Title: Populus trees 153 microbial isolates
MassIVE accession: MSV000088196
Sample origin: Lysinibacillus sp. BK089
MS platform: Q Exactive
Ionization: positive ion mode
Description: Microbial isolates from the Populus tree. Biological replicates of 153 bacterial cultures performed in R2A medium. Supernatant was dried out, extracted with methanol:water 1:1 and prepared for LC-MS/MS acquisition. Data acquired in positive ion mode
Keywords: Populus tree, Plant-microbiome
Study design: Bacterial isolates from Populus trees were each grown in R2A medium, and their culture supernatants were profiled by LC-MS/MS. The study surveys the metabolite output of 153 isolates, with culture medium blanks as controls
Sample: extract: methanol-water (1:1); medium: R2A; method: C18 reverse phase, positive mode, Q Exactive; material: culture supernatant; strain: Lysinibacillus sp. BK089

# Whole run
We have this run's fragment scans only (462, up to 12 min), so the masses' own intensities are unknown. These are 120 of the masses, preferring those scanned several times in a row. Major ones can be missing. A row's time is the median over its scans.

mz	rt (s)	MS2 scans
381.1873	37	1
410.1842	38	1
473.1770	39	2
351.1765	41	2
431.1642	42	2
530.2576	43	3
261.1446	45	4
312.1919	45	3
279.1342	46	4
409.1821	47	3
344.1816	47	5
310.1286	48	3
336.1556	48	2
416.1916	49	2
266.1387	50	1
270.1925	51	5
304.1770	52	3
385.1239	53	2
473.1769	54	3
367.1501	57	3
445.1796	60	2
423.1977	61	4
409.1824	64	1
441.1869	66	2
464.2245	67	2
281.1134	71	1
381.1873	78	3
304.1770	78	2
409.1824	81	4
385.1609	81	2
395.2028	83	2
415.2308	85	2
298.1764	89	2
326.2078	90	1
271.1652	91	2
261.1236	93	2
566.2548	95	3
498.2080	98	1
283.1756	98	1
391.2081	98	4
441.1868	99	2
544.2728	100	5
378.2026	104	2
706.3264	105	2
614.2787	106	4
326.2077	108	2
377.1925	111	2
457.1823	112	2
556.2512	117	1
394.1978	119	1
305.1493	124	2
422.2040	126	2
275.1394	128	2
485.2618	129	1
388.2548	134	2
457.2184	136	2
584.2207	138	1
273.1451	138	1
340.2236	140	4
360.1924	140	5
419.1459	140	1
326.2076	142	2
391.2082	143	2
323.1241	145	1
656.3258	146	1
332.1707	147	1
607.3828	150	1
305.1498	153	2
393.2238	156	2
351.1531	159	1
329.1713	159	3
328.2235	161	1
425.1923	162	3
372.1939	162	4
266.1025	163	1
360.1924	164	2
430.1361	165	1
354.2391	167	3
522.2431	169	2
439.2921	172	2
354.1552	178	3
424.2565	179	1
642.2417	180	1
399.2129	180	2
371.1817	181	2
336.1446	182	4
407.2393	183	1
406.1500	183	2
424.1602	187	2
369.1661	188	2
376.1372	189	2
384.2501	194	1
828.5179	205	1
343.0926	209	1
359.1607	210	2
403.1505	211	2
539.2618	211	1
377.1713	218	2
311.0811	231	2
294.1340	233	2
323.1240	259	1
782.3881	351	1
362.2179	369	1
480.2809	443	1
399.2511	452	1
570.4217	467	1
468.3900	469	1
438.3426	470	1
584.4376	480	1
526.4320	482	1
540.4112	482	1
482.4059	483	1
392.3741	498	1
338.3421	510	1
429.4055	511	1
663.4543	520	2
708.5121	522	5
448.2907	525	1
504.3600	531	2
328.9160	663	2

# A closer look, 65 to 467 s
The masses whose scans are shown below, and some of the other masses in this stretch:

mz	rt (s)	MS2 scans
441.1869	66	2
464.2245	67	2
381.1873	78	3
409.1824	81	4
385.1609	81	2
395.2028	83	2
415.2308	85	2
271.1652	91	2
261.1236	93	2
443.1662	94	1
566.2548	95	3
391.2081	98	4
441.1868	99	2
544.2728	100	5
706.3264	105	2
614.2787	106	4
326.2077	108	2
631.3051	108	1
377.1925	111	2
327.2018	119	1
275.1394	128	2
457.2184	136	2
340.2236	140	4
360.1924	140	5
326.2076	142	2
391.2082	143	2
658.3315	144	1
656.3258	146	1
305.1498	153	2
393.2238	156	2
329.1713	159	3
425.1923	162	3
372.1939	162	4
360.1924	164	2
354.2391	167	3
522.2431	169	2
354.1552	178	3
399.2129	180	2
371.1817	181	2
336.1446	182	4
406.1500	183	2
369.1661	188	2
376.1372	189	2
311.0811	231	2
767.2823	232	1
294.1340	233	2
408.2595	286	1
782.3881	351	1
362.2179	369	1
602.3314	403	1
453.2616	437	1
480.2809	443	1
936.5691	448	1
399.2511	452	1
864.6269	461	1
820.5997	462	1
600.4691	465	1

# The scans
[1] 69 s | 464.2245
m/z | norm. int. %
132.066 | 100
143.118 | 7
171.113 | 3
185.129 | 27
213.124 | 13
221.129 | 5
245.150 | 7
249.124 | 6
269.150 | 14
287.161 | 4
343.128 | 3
Ion C19H34N3O10+, likely [M+H]+ of C19H33N3O10; structure open.

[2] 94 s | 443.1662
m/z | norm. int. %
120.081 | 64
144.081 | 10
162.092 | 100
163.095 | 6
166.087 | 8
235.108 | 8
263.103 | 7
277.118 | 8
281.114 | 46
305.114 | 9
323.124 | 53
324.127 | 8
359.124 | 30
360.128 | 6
Ion C19H27N2O10+, likely [M+H]+ of C19H26N2O10; structure open. Likely class: Carboxylic acids and derivatives.

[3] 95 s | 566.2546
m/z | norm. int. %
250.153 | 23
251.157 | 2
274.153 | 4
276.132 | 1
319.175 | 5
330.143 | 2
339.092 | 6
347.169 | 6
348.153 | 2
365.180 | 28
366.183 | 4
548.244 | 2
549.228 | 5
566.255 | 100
Ion C22H37N7NaO9+, likely [M+Na]+ of C22H37N7O9; structure open. Likely class: Polypeptides.

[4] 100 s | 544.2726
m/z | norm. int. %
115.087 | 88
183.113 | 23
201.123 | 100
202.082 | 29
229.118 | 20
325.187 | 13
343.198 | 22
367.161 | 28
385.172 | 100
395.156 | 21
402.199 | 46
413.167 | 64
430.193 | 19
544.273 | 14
Comes out with scan 3, and together they fit one molecule, C22H37N7O9, as [M+Na]+ there and [M+H]+ here. So this ion is probably C22H38N7O9+.

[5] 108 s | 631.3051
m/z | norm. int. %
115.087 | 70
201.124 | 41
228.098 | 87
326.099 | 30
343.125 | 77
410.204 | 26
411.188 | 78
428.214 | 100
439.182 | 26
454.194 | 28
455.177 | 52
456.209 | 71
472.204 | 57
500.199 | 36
Small ions: 115.087 C5H11N2O+.

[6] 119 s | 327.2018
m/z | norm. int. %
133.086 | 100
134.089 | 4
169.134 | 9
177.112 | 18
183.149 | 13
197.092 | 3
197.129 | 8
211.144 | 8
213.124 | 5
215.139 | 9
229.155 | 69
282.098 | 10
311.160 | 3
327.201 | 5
Assigned product ions: 177.112 C8H17O4+, 133.086 C6H13O3+. [M+H]+ of C14H30O8: heptaethylene glycol, OCCOCCOCCOCCOCCOCCOCCO, or an isomer much like it. Likely class: Organooxygen compounds.
Structure candidates for C14H30O8 [M+H]+, most likely first: heptaethylene glycol, OCCOCCOCCOCCOCCOCCOCCO 42%; not listed 58%

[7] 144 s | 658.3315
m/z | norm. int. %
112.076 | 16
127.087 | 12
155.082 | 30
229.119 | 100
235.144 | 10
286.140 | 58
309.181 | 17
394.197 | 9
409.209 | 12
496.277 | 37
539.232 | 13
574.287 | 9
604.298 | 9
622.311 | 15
Precursor loses 2 H2O to 622.311, C6H10O5 to 496.277. Small ions: 155.082 C7H11N2O2+, 127.087 C6H11N2O+, 112.076 C6H10NO+.

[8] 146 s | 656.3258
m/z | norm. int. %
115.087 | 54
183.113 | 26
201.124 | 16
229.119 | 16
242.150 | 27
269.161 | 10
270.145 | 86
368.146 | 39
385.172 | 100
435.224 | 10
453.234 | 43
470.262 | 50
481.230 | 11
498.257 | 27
Small ions: 115.087 C5H11N2O+.

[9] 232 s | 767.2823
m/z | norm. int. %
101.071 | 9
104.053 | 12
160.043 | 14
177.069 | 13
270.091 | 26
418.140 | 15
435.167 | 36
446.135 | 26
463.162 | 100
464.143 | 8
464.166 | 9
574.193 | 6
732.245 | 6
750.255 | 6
Small ions: 101.071 C4H9N2O+.

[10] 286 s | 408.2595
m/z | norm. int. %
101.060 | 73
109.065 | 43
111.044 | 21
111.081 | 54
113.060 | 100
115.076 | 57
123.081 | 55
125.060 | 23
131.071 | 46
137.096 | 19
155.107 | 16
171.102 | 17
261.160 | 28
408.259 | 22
Fragment formulas: 123.081 C8H11O+, 115.076 C6H11O2+, 113.060 C6H9O2+, 101.060 C5H9O2+. Ion C19H38NO8+, likely [M+NH4]+ of C19H34O8; structure open.

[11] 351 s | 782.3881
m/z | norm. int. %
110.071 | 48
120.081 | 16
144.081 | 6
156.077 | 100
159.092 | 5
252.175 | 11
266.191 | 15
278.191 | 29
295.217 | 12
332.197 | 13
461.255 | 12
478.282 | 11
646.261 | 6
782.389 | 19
Small ions: 159.092 C10H11N2+, 156.077 C6H10N3O2+, 144.081 C10H10N+, 120.081 C8H10N+, 110.071 C5H8N3+.

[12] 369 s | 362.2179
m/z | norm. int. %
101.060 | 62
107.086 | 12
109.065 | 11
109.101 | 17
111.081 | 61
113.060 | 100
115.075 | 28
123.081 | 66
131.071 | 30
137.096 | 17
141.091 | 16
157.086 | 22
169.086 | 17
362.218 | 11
Ion C17H32NO7+, likely [M+NH4]+ of C17H28O7; structure open.

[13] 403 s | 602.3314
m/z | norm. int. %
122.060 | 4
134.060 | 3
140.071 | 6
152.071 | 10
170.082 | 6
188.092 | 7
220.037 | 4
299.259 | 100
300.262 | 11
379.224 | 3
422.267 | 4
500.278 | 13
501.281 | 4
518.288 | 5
Small ions: 170.082 C8H12NO3+, 152.071 C8H10NO2+, 140.071 C7H10NO2+.

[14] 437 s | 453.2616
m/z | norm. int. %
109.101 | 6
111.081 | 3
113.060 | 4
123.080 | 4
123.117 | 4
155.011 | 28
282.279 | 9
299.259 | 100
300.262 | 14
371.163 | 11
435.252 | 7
Assigned product ions: 435.252 C21H40O7P+, 299.259 C18H35O3+, 155.011 C3H8O5P+. Likely the lipid LPG 15:0 (C21H43O9P, [M+H-H2O]+).

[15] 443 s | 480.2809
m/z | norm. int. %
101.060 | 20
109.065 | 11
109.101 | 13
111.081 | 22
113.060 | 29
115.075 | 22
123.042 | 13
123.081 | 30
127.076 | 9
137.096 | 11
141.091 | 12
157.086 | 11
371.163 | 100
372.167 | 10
Small ions: 123.081 C8H11O+, 115.075 C6H11O2+, 113.060 C6H9O2+, 111.081 C7H11O+, 101.060 C5H9O2+.

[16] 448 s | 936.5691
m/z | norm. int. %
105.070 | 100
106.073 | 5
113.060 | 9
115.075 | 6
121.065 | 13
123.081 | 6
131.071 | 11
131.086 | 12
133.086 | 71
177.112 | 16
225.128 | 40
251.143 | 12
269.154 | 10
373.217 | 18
Small ions: 133.086 C6H13O3+, 131.086 C10H11+, 131.071 C6H11O3+, 121.065 C8H9O+, 105.070 C8H9+.

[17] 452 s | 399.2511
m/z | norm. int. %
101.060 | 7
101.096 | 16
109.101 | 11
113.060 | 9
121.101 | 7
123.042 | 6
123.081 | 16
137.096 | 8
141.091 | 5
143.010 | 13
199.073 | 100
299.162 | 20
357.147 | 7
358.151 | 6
Likely Tri(butoxyethyl)phosphate, CCCCOCCOP(=O)(OCCOCCCC)OCCOCCCC (C18H39O7P, [M+H]+).
Structure candidates for C18H39O7P [M+H]+, most likely first: Tri(butoxyethyl)phosphate, CCCCOCCOP(=O)(OCCOCCCC)OCCOCCCC 89%; not listed 11%

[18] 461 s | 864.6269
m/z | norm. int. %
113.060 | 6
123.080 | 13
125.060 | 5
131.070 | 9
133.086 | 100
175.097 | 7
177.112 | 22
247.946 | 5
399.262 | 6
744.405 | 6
Ion C42H90NO16+, likely [M+NH4]+ of C42H86O16; structure open.
Structure candidates for C42H86O16 [M+NH4]+, most likely first: CCCCCCCCCCCCOCCOCCOCCOCCOCCOCCOCCOCCOCCOCCOCCOCCOCCOCCOCCO 45%; not listed 55%

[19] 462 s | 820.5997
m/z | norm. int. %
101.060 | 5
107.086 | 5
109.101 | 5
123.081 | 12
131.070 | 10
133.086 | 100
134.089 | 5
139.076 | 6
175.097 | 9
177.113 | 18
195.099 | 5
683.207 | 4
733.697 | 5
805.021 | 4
[M+NH4]+ of C40H82O15; a weak lead is CCCCCCCCCCCCOCCOCCOCCOCCOCCOCCOCCOCCOCCOCCOCCOCCOCCOCCO or something close to it. Likely class: Organooxygen compounds. This scan alone may not settle the call.
Structure candidates for C40H82O15 [M+NH4]+, most likely first: CCCCCCCCCCCCOCCOCCOCCOCCOCCOCCOCCOCCOCCOCCOCCOCCOCCOCCO 36%; not listed 64%

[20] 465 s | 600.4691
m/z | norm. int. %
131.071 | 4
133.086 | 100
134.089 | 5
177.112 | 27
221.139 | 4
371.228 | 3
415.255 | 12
Likely Polidocanol, CCCCCCCCCCCCOCCOCCOCCOCCOCCOCCOCCOCCOCCO or a close isomer (C30H62O10, [M+NH4]+). Likely class: Organooxygen compounds.

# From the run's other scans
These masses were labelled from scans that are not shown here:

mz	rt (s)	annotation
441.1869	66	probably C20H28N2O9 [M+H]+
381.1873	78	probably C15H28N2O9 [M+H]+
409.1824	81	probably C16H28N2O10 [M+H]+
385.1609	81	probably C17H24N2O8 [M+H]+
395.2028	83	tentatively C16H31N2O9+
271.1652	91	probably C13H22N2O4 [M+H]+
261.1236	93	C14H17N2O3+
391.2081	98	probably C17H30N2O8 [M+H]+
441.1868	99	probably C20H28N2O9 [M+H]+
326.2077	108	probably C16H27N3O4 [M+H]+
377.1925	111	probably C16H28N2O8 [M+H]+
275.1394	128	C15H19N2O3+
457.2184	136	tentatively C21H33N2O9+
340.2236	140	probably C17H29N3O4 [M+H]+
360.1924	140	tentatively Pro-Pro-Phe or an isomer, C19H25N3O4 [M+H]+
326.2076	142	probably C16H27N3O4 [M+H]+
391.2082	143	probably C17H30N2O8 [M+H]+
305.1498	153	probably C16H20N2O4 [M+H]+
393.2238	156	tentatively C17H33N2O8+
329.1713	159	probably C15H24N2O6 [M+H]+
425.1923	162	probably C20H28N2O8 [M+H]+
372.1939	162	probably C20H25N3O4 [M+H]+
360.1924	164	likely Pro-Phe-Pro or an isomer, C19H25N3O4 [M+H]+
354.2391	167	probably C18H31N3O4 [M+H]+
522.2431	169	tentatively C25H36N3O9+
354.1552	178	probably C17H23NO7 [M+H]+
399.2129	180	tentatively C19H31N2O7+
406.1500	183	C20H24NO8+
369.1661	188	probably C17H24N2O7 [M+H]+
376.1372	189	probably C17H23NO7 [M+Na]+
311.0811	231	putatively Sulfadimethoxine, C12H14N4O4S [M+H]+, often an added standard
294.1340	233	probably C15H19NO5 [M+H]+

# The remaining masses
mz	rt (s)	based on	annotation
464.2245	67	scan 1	probably C19H33N3O10 [M+H]+
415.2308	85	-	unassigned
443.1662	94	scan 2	probably C19H26N2O10 [M+H]+
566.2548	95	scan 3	probably C22H37N7O9 [M+Na]+
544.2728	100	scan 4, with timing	probably [M+H]+ of the molecule that gives 566.2548 (C22H37N7O9)
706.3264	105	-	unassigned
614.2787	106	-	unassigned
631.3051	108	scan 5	unassigned
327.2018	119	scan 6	heptaethylene glycol or an isomer, C14H30O8 [M+H]+, usually a lab contaminant
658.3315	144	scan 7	unassigned
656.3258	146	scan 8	unassigned
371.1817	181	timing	probably [M+NH4]+ of the molecule that gives 354.1552 (C17H23NO7)
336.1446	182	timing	probably [M+H-H2O]+ of the molecule that gives 354.1552 (C17H23NO7)
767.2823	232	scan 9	unassigned
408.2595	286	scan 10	probably C19H34O8 [M+NH4]+
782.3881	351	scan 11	unassigned
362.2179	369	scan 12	probably C17H28O7 [M+NH4]+
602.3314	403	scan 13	unassigned
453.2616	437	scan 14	likely LPG 15:0, C21H43O9P [M+H-H2O]+
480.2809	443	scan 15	unassigned
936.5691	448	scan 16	unassigned
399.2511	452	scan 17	likely Tri(butoxyethyl)phosphate, C18H39O7P [M+H]+, usually a lab contaminant
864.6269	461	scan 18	probably C42H86O16 [M+NH4]+
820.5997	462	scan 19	tentatively CCCCCCCCCCCCOCCOCCOCCOCCOCCOCCOCCOCCOCCOCCOCCOCCOCCOCCO or an isomer, C40H82O15 [M+NH4]+, usually a lab contaminant
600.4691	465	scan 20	likely Polidocanol or an isomer, C30H62O10 [M+NH4]+, usually a lab contaminant

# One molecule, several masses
- At 95 s, 2 masses probably come from one molecule, C22H37N7O9: 566.2548 [M+Na]+ and 544.2728 [M+H]+.
- At 178 s, 3 masses probably come from one molecule, C17H23NO7: 354.1552 [M+H]+, 371.1817 [M+NH4]+ and 336.1446 [M+H-H2O]+.